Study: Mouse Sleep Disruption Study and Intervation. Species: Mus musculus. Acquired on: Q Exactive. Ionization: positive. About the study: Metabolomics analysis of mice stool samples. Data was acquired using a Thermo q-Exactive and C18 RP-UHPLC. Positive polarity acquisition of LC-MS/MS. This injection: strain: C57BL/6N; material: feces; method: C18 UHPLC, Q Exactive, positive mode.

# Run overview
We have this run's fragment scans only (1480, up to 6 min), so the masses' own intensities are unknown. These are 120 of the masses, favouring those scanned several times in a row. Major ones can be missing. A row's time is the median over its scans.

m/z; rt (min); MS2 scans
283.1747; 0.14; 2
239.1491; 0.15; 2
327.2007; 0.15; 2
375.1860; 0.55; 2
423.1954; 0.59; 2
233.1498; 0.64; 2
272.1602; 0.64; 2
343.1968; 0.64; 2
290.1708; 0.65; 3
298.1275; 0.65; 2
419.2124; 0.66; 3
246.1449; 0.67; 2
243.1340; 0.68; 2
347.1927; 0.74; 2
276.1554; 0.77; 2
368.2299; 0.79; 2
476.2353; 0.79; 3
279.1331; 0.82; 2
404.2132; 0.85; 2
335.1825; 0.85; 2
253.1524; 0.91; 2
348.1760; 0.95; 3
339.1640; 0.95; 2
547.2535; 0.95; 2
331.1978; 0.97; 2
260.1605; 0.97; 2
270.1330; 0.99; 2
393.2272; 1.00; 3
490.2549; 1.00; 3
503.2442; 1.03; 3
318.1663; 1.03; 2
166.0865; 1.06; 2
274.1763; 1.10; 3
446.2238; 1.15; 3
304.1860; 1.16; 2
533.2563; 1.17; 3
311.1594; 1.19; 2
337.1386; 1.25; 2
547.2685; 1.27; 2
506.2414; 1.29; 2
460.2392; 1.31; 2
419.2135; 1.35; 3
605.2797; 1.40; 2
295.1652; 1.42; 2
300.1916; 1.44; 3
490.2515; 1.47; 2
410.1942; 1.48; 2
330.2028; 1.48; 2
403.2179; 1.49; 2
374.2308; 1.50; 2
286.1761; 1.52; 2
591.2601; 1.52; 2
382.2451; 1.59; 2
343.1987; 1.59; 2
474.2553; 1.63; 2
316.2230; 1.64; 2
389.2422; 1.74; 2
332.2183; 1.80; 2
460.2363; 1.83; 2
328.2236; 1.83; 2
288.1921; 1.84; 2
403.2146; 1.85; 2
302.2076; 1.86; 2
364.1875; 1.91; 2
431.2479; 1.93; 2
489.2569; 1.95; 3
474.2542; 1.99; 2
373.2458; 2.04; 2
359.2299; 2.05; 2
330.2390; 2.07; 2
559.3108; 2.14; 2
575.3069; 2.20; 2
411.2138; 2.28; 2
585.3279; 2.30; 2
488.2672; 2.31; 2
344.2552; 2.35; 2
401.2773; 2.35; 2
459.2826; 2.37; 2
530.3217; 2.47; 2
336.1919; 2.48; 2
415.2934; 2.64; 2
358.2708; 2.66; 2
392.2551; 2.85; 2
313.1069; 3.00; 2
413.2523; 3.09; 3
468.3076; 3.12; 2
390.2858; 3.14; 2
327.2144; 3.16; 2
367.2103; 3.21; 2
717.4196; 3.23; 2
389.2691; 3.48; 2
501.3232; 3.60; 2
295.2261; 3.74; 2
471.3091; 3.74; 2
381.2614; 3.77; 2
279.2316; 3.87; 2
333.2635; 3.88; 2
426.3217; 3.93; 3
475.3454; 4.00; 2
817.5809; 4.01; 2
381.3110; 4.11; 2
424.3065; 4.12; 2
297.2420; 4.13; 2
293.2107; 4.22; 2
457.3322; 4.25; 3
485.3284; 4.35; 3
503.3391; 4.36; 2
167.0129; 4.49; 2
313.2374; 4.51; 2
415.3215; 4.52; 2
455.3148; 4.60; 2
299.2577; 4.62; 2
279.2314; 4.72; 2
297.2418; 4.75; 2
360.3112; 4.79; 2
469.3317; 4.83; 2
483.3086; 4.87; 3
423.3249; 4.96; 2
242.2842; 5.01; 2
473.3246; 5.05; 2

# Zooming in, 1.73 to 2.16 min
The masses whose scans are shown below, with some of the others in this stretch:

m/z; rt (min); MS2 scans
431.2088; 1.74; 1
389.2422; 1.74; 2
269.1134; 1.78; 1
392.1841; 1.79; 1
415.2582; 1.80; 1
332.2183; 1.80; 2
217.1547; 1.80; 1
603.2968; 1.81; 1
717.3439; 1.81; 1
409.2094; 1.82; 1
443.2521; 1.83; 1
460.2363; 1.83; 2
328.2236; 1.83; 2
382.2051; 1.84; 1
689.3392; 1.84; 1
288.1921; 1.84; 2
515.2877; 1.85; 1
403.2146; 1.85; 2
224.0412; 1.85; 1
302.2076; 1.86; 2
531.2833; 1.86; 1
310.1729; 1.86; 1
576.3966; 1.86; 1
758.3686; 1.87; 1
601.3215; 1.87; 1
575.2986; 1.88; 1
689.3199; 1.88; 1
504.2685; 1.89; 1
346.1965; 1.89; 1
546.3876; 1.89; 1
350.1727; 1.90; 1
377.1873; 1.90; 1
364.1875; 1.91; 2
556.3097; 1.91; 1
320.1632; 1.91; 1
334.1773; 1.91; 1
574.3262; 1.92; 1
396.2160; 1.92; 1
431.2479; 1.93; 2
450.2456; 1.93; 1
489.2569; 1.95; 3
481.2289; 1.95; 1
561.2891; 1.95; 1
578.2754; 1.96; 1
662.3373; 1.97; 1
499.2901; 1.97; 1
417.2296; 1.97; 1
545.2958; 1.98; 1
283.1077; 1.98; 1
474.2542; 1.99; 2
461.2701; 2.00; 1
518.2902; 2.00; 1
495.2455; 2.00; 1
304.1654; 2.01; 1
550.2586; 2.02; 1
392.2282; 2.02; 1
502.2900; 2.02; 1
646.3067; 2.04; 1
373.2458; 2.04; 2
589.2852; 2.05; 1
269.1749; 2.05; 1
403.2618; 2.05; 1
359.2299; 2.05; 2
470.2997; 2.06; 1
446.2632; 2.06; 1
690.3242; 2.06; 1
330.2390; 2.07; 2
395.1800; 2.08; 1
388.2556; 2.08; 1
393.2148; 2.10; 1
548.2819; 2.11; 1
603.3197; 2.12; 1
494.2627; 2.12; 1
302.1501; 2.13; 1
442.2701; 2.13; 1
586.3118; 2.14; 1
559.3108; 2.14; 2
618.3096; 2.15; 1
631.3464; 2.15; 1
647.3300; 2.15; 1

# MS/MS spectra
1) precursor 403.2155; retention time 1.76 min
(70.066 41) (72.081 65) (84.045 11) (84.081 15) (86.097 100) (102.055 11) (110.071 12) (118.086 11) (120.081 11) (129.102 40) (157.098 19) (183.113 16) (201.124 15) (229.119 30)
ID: Tentative composition C17H31N4O7+. A better scan would help confirm this. Confidence 0.73.
Fragment ions: 70.066 C4H8N+; 72.081 C4H10N+; 84.045 C4H6NO+; 84.081 C5H10N+; 86.097 C5H12N+; 102.055 C4H8NO2+; 110.071 C5H8N3+; 118.086 C5H12NO2+; 129.102 C6H13N2O+; 157.098 C7H13N2O2+; 183.113 C9H15N2O2+; 201.124 C9H17N2O3+; 229.119 C10H17N2O4+

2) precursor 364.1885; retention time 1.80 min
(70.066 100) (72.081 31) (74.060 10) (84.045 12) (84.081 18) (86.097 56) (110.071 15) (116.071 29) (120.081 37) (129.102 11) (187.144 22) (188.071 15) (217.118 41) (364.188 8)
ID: Tentative composition C15H30N3O5S+. Confidence 0.70.
Fragment ions: 70.066 C4H8N+; 72.081 C4H10N+; 74.060 C3H8NO+; 84.045 C4H6NO+; 84.081 C5H10N+; 86.097 C5H12N+; 110.071 C5H8N3+; 116.071 C5H10NO2+; 129.102 C6H13N2O+; 187.144 C9H19N2O2+; 188.071 C11H10NO2+; 217.118 C9H17N2O4+; 364.188 C15H30N3O5S+ precursor

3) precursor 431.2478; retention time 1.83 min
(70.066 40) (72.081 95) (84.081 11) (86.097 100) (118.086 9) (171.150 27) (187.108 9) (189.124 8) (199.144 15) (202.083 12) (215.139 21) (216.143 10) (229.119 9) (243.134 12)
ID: [M+H]+ of C19H34N4O7; a weak lead is CCC(C)C(N)C(=O)NC(C)C(=O)NC(C(=O)NC(CCC(=O)O)C(=O)O)C(C)C or something close to it. Confidence 0.51.
Fragment ions: 70.066 C4H8N+; 72.081 C4H10N+; 84.081 C5H10N+; 86.097 C5H12N+; 118.086 C5H12NO2+; 171.150 C9H19N2O+; 187.108 C8H15N2O3+; 189.124 C8H17N2O3+; 199.144 C10H19N2O2+; 202.083 C7H12N3O4+; 215.139 C10H19N2O3+; 229.119 C10H17N2O4+; 243.134 C11H19N2O4+

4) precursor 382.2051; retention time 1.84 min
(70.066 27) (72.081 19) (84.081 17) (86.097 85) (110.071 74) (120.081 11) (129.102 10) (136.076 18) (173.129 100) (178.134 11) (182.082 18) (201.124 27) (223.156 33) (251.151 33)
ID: Fragments with one fitting formula: 86.097 C5H12N+, 84.081 C5H10N+, 72.081 C4H10N+, 70.066 C4H8N+.

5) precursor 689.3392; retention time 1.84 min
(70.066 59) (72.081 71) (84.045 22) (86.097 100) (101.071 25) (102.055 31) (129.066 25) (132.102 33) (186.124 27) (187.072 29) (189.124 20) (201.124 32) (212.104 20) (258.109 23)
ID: Fragments with one fitting formula: 102.055 C4H8NO2+, 101.071 C4H9N2O+, 86.097 C5H12N+, 84.045 C4H6NO+, 72.081 C4H10N+, 70.066 C4H8N+.

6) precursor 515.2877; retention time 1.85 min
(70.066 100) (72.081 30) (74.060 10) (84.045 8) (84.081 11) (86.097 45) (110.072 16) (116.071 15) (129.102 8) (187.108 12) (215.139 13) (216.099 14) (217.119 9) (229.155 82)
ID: Tentative composition C25H40N4NaO6+. The call may need more than this one scan. Confidence 0.55.
Fragment ions: 70.066 C4H8N+; 72.081 C4H10N+; 74.060 C3H8NO+; 84.045 C4H6NO+; 84.081 C5H10N+; 86.097 C5H12N+; 110.072 C5H8N3+; 116.071 C5H10NO2+; 129.102 C6H13N2O+; 187.108 C8H15N2O3+

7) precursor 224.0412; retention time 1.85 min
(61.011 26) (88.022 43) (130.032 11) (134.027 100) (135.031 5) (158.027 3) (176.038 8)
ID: [M+H]+ of C7H13NO3S2; best candidate, uncertain: 2-acetamido-3-(methylsulfanylmethylsulfanyl)propanoic acid, CSCSCC(NC(C)=O)C(=O)O. Confidence 0.68. Class: Carboxylic acids and derivatives.
Possible structures for C7H13NO3S2 [M+H]+ (probability): 2-acetamido-3-(methylsulfanylmethylsulfanyl)propanoic acid, CSCSCC(NC(C)=O)C(=O)O: 0.68; other: 0.32
Fragment ions: 61.011 C2H5S+; 88.022 C3H6NS+; 130.032 C5H8NOS+; 134.027 C4H8NO2S+; 176.038 C6H10NO3S+

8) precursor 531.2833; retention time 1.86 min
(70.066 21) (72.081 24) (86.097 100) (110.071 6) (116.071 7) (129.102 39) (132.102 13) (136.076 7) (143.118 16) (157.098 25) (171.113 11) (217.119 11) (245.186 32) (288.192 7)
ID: Fragments with one fitting formula: 116.071 C5H10NO2+, 86.097 C5H12N+, 72.081 C4H10N+, 70.066 C4H8N+.

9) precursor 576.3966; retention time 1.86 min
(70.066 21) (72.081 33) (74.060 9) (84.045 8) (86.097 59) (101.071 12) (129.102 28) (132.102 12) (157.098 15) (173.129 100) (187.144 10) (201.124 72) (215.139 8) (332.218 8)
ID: Fragments with one fitting formula: 101.071 C4H9N2O+, 86.097 C5H12N+, 84.045 C4H6NO+, 74.060 C3H8NO+, 72.081 C4H10N+, 70.066 C4H8N+.

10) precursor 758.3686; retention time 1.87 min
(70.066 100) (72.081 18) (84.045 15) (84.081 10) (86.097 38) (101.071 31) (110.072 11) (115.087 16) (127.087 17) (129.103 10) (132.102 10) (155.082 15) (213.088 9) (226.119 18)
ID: Fragments with one fitting formula: 115.087 C5H11N2O+, 101.071 C4H9N2O+, 86.097 C5H12N+, 84.081 C5H10N+, 84.045 C4H6NO+, 72.081 C4H10N+, 70.066 C4H8N+. Ranked ion formulas (unconfirmed): C31H52N9O13+ 0.18.

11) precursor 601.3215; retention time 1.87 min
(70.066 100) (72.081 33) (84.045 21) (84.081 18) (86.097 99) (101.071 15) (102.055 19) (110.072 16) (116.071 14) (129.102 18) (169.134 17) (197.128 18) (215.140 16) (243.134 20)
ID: Tentative composition C26H45N6O10+. Another ion of the same compound would help confirm this. Confidence 0.61.
Fragment ions: 70.066 C4H8N+; 72.081 C4H10N+; 84.045 C4H6NO+; 84.081 C5H10N+; 86.097 C5H12N+; 101.071 C4H9N2O+; 102.055 C4H8NO2+; 110.072 C5H8N3+; 116.071 C5H10NO2+; 129.102 C6H13N2O+; 169.134 C9H17N2O+; 197.128 C10H17N2O2+; 215.140 C10H19N2O3+

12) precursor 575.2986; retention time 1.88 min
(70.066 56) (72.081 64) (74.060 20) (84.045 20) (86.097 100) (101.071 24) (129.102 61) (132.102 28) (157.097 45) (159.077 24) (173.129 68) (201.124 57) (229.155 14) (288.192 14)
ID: Tentative composition C24H43N6O10+. A better scan would help confirm this. Confidence 0.74.
Fragment ions: 70.066 C4H8N+; 72.081 C4H10N+; 74.060 C3H8NO+; 84.045 C4H6NO+; 86.097 C5H12N+; 101.071 C4H9N2O+; 129.102 C6H13N2O+; 132.102 C6H14NO2+; 157.097 C7H13N2O2+; 159.077 C6H11N2O3+; 173.129 C8H17N2O2+; 201.124 C9H17N2O3+; 229.155 C11H21N2O3+; 288.192 C13H26N3O4+

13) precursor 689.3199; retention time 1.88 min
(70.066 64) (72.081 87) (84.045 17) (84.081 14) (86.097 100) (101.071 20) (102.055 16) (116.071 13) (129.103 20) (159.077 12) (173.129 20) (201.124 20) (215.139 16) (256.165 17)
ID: Fragments with one fitting formula: 116.071 C5H10NO2+, 102.055 C4H8NO2+, 101.071 C4H9N2O+, 86.097 C5H12N+, 84.081 C5H10N+, 84.045 C4H6NO+, 72.081 C4H10N+, 70.066 C4H8N+.

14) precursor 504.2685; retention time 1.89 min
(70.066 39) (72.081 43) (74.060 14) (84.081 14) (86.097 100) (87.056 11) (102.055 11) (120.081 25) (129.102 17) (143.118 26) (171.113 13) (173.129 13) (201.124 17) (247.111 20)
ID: Fragments with one fitting formula: 102.055 C4H8NO2+, 87.056 C3H7N2O+, 86.097 C5H12N+, 84.081 C5H10N+, 74.060 C3H8NO+, 72.081 C4H10N+, 70.066 C4H8N+.

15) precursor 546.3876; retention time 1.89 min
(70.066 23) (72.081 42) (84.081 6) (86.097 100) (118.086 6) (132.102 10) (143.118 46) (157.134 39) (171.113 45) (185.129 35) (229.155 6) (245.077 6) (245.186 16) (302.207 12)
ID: Fragments with one fitting formula: 118.086 C5H12NO2+, 86.097 C5H12N+, 84.081 C5H10N+, 72.081 C4H10N+, 70.066 C4H8N+.

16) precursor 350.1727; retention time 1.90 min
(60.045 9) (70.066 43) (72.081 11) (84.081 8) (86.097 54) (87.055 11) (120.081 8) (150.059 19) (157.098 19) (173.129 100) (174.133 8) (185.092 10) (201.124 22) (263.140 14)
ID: C14H28N3O5S+; most likely C14H27N3O5S as [M+H]+. No structure assigned. Confidence 0.99.
Fragment ions: 60.045 C2H6NO+; 70.066 C4H8N+; 72.081 C4H10N+; 84.081 C5H10N+; 86.097 C5H12N+; 87.055 C3H7N2O+; 150.059 C5H12NO2S+; 157.098 C7H13N2O2+; 173.129 C8H17N2O2+; 185.092 C8H13N2O3+; 201.124 C9H17N2O3+; 263.140 C14H19N2O3+

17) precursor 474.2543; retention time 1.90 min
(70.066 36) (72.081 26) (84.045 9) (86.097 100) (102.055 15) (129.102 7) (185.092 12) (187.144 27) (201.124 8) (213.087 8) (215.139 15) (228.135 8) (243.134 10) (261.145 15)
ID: Tentative composition C20H36N5O8+. Confidence 0.75.
Fragment ions: 70.066 C4H8N+; 72.081 C4H10N+; 84.045 C4H6NO+; 86.097 C5H12N+; 102.055 C4H8NO2+; 129.102 C6H13N2O+; 185.092 C8H13N2O3+; 187.144 C9H19N2O2+; 201.124 C9H17N2O3+; 213.087 C9H13N2O4+; 215.139 C10H19N2O3+; 228.135 C10H18N3O3+; 243.134 C11H19N2O4+; 261.145 C11H21N2O5+

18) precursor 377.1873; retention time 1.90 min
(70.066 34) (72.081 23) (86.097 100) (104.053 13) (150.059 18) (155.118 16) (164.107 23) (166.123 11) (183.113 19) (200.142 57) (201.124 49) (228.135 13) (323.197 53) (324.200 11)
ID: [M+H]+ of C15H28N4O5S; a weak lead is Asn-Met-Ile, CCC(C)C(NC(=O)C(CCSC)NC(=O)C(N)CC(N)=O)C(=O)O or something close to it. Confidence 0.51.
Fragment ions: 70.066 C4H8N+; 72.081 C4H10N+; 86.097 C5H12N+; 104.053 C4H10NS+; 150.059 C5H12NO2S+; 155.118 C8H15N2O+; 164.107 C10H14NO+; 166.123 C10H16NO+; 183.113 C9H15N2O2+; 201.124 C9H17N2O3+; 228.135 C10H18N3O3+

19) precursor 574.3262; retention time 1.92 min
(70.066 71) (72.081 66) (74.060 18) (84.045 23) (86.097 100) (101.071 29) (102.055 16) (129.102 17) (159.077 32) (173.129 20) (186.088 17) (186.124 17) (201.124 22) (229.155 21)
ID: Tentative composition C25H45N6O9+. What was isolated is the M+1 isotope of that ion. Confidence 0.55.

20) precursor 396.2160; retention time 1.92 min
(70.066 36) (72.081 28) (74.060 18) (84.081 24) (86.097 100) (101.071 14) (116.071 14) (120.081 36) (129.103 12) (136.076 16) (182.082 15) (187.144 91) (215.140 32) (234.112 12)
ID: C19H30N3O6+; most likely C19H29N3O6 as [M+H]+. No structure assigned. Confidence 0.98.
Possible structures for C19H29N3O6 [M+H]+ (probability): Leu-Thr-Tyr, CC(C)CC(N)C(=O)NC(C(=O)NC(Cc1ccc(O)cc1)C(=O)O)C(C)O: 0.05; Thr-Ile-Tyr, CCC(C)C(NC(=O)C(N)C(C)O)C(=O)NC(Cc1ccc(O)cc1)C(=O)O: 0.03; Ile-Thr-Tyr, CCC(C)C(N)C(=O)NC(C(=O)NC(Cc1ccc(O)cc1)C(=O)O)C(C)O: 0.03; other: 0.89
Fragment ions: 70.066 C4H8N+; 72.081 C4H10N+; 74.060 C3H8NO+; 84.081 C5H10N+; 86.097 C5H12N+; 101.071 C4H9N2O+; 116.071 C5H10NO2+; 129.103 C6H13N2O+; 136.076 C8H10NO+; 182.082 C9H12NO3+; 187.144 C9H19N2O2+; 215.140 C10H19N2O3+; 234.112 C13H16NO3+

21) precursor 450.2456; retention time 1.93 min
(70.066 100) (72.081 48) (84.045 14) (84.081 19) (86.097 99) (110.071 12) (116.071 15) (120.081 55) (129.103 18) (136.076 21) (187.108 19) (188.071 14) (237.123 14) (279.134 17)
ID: Fragments with one fitting formula: 116.071 C5H10NO2+, 86.097 C5H12N+, 84.081 C5H10N+, 84.045 C4H6NO+, 72.081 C4H10N+, 70.066 C4H8N+.

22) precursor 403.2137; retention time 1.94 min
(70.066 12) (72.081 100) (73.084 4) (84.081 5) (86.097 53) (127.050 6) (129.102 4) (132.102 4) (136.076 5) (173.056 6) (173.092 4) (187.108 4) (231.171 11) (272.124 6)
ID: Fragments with one fitting formula: 86.097 C5H12N+, 84.081 C5H10N+, 72.081 C4H10N+, 70.066 C4H8N+.

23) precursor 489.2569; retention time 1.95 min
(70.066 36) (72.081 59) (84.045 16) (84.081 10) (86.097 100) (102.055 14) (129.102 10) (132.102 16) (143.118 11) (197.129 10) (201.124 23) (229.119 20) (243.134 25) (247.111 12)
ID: C21H37N4O9+; most likely C21H36N4O9 as [M+H]+. No structure assigned. A better scan would help confirm this. Confidence 0.90.
Fragment ions: 70.066 C4H8N+; 72.081 C4H10N+; 84.045 C4H6NO+; 84.081 C5H10N+; 86.097 C5H12N+; 102.055 C4H8NO2+; 129.102 C6H13N2O+; 132.102 C6H14NO2+; 143.118 C7H15N2O+; 197.129 C10H17N2O2+; 201.124 C9H17N2O3+; 229.119 C10H17N2O4+; 243.134 C11H19N2O4+; 247.111 C18H15O+

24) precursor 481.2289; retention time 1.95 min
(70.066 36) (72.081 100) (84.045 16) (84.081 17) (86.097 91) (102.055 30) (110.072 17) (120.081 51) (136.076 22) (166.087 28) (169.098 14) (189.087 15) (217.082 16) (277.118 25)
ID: C22H33N4O8+; most likely C22H32N4O8 as [M+H]+. No structure assigned. Confidence 0.84. Class: Polypeptides.
Fragment ions: 70.066 C4H8N+; 72.081 C4H10N+; 84.045 C4H6NO+; 84.081 C5H10N+; 86.097 C5H12N+; 102.055 C4H8NO2+; 110.072 C5H8N3+; 136.076 C8H10NO+; 166.087 C9H12NO2+; 169.098 C8H13N2O2+; 189.087 C7H13N2O4+; 217.082 C8H13N2O5+; 277.118 C14H17N2O4+

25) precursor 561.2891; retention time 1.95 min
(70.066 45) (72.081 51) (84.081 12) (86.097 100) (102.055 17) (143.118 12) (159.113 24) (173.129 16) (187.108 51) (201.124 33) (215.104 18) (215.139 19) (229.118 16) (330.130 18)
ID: C23H41N6O10+; most likely C23H40N6O10 as [M+H]+. No structure assigned. A better scan would help confirm this. Confidence 0.89.
Fragment ions: 70.066 C4H8N+; 72.081 C4H10N+; 84.081 C5H10N+; 86.097 C5H12N+; 102.055 C4H8NO2+; 143.118 C7H15N2O+; 159.113 C7H15N2O2+; 173.129 C8H17N2O2+; 187.108 C8H15N2O3+; 201.124 C9H17N2O3+; 215.139 C10H19N2O3+; 330.130 C13H20N3O7+

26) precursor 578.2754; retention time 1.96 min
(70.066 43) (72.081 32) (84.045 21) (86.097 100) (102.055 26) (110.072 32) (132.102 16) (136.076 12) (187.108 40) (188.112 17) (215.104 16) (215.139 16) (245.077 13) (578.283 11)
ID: C25H41N5NaO9+; most likely C25H41N5O9 as [M+Na]+. No structure assigned. A better scan would help confirm this. Confidence 0.76.
Fragment ions: 70.066 C4H8N+; 72.081 C4H10N+; 84.045 C4H6NO+; 86.097 C5H12N+; 102.055 C4H8NO2+; 110.072 C5H8N3+; 132.102 C6H14NO2+; 136.076 C8H10NO+; 187.108 C8H15N2O3+; 215.139 C10H19N2O3+; 578.283 C25H41N5NaO9+ precursor

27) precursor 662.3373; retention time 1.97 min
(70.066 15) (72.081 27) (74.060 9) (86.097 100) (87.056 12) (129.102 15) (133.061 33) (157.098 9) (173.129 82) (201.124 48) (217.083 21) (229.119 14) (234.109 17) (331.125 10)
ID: C27H48N7O12+; most likely C27H47N7O12 as [M+H]+. No structure assigned. Confidence 0.88.
Fragment ions: 70.066 C4H8N+; 72.081 C4H10N+; 74.060 C3H8NO+; 86.097 C5H12N+; 87.056 C3H7N2O+; 129.102 C6H13N2O+; 133.061 C4H9N2O3+; 157.098 C7H13N2O2+; 173.129 C8H17N2O2+; 201.124 C9H17N2O3+

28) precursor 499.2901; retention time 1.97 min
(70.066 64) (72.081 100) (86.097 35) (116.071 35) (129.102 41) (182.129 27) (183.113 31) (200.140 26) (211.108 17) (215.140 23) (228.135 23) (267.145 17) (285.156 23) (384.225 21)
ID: C22H39N6O7+; most likely C22H38N6O7 as [M+H]+. No structure assigned. Confidence 0.83.
Possible structures for C22H38N6O7 [M+H]+ (probability): CC(C)C(NC(=O)C(N)CCC(N)=O)C(=O)NCC(=O)NC(C(=O)N1CCCC1C(=O)O)C(C)C (in silico): 0.12; other: 0.88
Fragment ions: 70.066 C4H8N+; 72.081 C4H10N+; 86.097 C5H12N+; 116.071 C5H10NO2+; 129.102 C6H13N2O+; 182.129 C9H16N3O+; 183.113 C9H15N2O2+; 200.140 C9H18N3O2+; 211.108 C10H15N2O3+; 215.140 C10H19N2O3+; 228.135 C10H18N3O3+; 285.156 C12H21N4O4+; 384.225 C17H30N5O5+

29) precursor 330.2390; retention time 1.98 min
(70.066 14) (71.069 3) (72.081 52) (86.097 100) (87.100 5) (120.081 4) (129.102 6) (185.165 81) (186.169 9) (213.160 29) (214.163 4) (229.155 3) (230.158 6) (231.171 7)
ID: C16H32N3O4+; most likely C16H31N3O4 as [M+H]+. No structure assigned. Confidence 1.00.
Possible structures for C16H31N3O4 [M+H]+ (probability): Leu-Val-Val, CC(C)CC(N)C(=O)NC(C(=O)NC(C(=O)O)C(C)C)C(C)C: 0.11; Ile-Val-Val, CCC(C)C(N)C(=O)NC(C(=O)NC(C(=O)O)C(C)C)C(C)C: 0.05; Val-Ile-Val, CCC(C)C(NC(=O)C(N)C(C)C)C(=O)NC(C(=O)O)C(C)C: 0.05; Val-Leu-Val, CC(C)CC(NC(=O)C(N)C(C)C)C(=O)NC(C(=O)O)C(C)C: 0.03; other: 0.76
Fragment ions: 70.066 C4H8N+; 72.081 C4H10N+; 86.097 C5H12N+; 129.102 C6H13N2O+; 185.165 C10H21N2O+; 213.160 C11H21N2O2+; 231.171 C11H23N2O3+

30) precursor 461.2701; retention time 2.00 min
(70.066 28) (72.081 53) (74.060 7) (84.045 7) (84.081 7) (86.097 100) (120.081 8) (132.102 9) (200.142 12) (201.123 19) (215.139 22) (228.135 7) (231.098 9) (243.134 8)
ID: Fragments with one fitting formula: 86.097 C5H12N+, 84.081 C5H10N+, 84.045 C4H6NO+, 74.060 C3H8NO+, 72.081 C4H10N+, 70.066 C4H8N+.

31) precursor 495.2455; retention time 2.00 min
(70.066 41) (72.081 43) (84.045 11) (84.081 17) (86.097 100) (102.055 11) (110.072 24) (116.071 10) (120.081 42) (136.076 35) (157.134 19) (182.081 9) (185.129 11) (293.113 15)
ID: Tentative composition C23H35N4O8+. Confidence 0.52.
Fragment ions: 70.066 C4H8N+; 72.081 C4H10N+; 84.045 C4H6NO+; 84.081 C5H10N+; 86.097 C5H12N+; 102.055 C4H8NO2+; 110.072 C5H8N3+; 116.071 C5H10NO2+; 136.076 C8H10NO+; 157.134 C8H17N2O+; 182.081 C9H12NO3+; 185.129 C9H17N2O2+; 293.113 C14H17N2O5+

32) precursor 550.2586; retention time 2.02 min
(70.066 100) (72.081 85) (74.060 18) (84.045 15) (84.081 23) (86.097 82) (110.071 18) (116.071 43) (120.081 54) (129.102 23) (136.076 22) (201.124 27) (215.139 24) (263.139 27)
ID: Fragments with one fitting formula: 116.071 C5H10NO2+, 86.097 C5H12N+, 84.081 C5H10N+, 84.045 C4H6NO+, 74.060 C3H8NO+, 72.081 C4H10N+, 70.066 C4H8N+.

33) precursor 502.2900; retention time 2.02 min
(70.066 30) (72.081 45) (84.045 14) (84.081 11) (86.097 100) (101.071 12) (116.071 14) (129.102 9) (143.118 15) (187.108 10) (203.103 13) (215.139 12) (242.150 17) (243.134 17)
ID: Tentative composition C22H40N5O8+. Confidence 0.68.
Fragment ions: 70.066 C4H8N+; 72.081 C4H10N+; 84.045 C4H6NO+; 84.081 C5H10N+; 86.097 C5H12N+; 101.071 C4H9N2O+; 116.071 C5H10NO2+; 129.102 C6H13N2O+; 143.118 C7H15N2O+; 187.108 C8H15N2O3+; 203.103 C8H15N2O4+; 215.139 C10H19N2O3+; 242.150 C11H20N3O3+; 243.134 C11H19N2O4+

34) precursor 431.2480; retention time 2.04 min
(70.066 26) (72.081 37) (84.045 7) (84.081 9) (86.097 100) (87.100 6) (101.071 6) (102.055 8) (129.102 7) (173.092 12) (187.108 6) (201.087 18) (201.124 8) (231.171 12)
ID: [M+H]+ of C19H34N4O7; a weak lead is CCC(C)C(N)C(=O)NC(C)C(=O)NC(C(=O)NC(CCC(=O)O)C(=O)O)C(C)C or something close to it. Confidence 0.51.
Fragment ions: 70.066 C4H8N+; 72.081 C4H10N+; 84.045 C4H6NO+; 84.081 C5H10N+; 86.097 C5H12N+; 101.071 C4H9N2O+; 102.055 C4H8NO2+; 129.102 C6H13N2O+; 173.092 C7H13N2O3+; 187.108 C8H15N2O3+; 201.087 C8H13N2O4+; 201.124 C9H17N2O3+; 231.171 C11H23N2O3+

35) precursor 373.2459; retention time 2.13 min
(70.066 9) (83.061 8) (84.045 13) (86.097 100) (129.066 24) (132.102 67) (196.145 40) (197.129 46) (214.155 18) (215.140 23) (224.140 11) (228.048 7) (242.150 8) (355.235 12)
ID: C17H33N4O5+; most likely C17H32N4O5 as [M+H]+. No structure assigned. Confidence 0.98.
Possible structures for C17H32N4O5 [M+H]+ (probability): Gln-Ile-Leu, CCC(C)C(NC(=O)C(N)CCC(N)=O)C(=O)NC(CC(C)C)C(=O)O: 0.08; Gln-Leu-Ile, CCC(C)C(NC(=O)C(CC(C)C)NC(=O)C(N)CCC(N)=O)C(=O)O: 0.05; Gln-Leu-Leu, CC(C)CC(NC(=O)C(CC(C)C)NC(=O)C(N)CCC(N)=O)C(=O)O: 0.05; other: 0.82
Fragment ions: 70.066 C4H8N+; 83.061 C4H7N2+; 84.045 C4H6NO+; 86.097 C5H12N+; 129.066 C5H9N2O2+; 132.102 C6H14NO2+; 196.145 C10H18N3O+; 197.129 C10H17N2O2+; 214.155 C10H20N3O2+; 215.140 C10H19N2O3+; 224.140 C11H18N3O2+; 242.150 C11H20N3O3+; 355.235 C17H31N4O4+

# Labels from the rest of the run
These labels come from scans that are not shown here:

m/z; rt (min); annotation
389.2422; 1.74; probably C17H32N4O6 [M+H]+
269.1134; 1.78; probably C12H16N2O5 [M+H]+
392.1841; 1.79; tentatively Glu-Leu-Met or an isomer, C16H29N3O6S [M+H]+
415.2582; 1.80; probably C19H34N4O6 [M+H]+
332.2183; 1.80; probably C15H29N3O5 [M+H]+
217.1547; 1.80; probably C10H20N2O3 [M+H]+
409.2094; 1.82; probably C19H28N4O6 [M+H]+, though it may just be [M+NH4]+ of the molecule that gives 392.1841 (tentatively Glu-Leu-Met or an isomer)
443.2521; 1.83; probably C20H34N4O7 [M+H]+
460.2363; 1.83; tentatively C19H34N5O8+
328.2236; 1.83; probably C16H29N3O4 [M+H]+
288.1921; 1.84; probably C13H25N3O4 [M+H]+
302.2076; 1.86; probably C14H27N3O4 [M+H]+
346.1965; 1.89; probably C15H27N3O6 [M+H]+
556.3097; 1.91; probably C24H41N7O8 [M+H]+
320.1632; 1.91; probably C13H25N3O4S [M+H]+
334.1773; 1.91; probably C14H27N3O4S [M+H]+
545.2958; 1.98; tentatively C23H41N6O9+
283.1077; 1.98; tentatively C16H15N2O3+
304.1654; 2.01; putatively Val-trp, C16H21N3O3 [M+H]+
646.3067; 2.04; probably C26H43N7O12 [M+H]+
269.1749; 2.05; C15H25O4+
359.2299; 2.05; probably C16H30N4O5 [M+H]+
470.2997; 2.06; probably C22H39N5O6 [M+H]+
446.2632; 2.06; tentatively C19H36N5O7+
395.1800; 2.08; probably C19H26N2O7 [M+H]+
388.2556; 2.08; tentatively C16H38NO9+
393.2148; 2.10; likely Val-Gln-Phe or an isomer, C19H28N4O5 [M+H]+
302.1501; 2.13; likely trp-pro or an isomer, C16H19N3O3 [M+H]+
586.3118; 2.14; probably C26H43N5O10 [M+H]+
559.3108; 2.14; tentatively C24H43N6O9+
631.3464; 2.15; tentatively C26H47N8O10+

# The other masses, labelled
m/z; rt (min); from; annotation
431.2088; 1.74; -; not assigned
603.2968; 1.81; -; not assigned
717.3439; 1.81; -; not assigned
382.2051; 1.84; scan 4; not assigned
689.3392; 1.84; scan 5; not assigned
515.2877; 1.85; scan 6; tentatively C25H40N4NaO6+
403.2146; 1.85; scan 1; tentatively C17H31N4O7+
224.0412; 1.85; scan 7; tentatively 2-acetamido-3-(methylsulfanylmethylsulfanyl)propanoic acid, C7H13NO3S2 [M+H]+
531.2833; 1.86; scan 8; not assigned
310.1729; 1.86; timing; probably [M+Na]+ of the molecule that gives 288.1921 (C13H25N3O4)
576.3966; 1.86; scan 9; not assigned
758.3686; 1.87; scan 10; not assigned
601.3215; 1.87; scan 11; tentatively C26H45N6O10+
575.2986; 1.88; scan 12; tentatively C24H43N6O10+
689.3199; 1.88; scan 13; not assigned
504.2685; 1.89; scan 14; not assigned
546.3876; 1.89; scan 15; not assigned
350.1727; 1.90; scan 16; probably C14H27N3O5S [M+H]+
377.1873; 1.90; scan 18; tentatively Asn-Met-Ile or an isomer, C15H28N4O5S [M+H]+
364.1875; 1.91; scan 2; tentatively C15H30N3O5S+
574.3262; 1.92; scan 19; perhaps an isotope peak of C25H45N6O9+
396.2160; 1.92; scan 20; probably C19H29N3O6 [M+H]+
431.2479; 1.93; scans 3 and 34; tentatively CCC(C)C(N)C(=O)NC(C)C(=O)NC(C(=O)NC(CCC(=O)O)C(=O)O)C(C)C or an isomer, C19H34N4O7 [M+H]+
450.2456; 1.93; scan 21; not assigned
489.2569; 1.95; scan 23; probably C21H36N4O9 [M+H]+
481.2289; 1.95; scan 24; probably C22H32N4O8 [M+H]+
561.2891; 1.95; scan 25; probably C23H40N6O10 [M+H]+
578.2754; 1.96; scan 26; probably C25H41N5O9 [M+Na]+
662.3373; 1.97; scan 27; probably C27H47N7O12 [M+H]+
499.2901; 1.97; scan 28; probably C22H38N6O7 [M+H]+
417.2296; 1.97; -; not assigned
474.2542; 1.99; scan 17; tentatively C20H36N5O8+
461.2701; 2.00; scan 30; not assigned
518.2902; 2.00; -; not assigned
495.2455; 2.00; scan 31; tentatively C23H35N4O8+
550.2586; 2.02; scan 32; not assigned
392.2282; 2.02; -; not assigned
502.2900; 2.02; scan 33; tentatively C22H40N5O8+
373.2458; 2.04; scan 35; probably C17H32N4O5 [M+H]+
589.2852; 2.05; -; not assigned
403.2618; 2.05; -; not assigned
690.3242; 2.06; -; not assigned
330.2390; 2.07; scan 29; probably C16H31N3O4 [M+H]+
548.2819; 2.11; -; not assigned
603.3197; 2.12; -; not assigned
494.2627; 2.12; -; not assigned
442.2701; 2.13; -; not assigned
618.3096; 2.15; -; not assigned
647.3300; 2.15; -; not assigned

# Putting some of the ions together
- At 1.84 min, 2 masses probably come from one molecule, C13H25N3O4: 288.1921 [M+H]+ and 310.1729 [M+Na]+.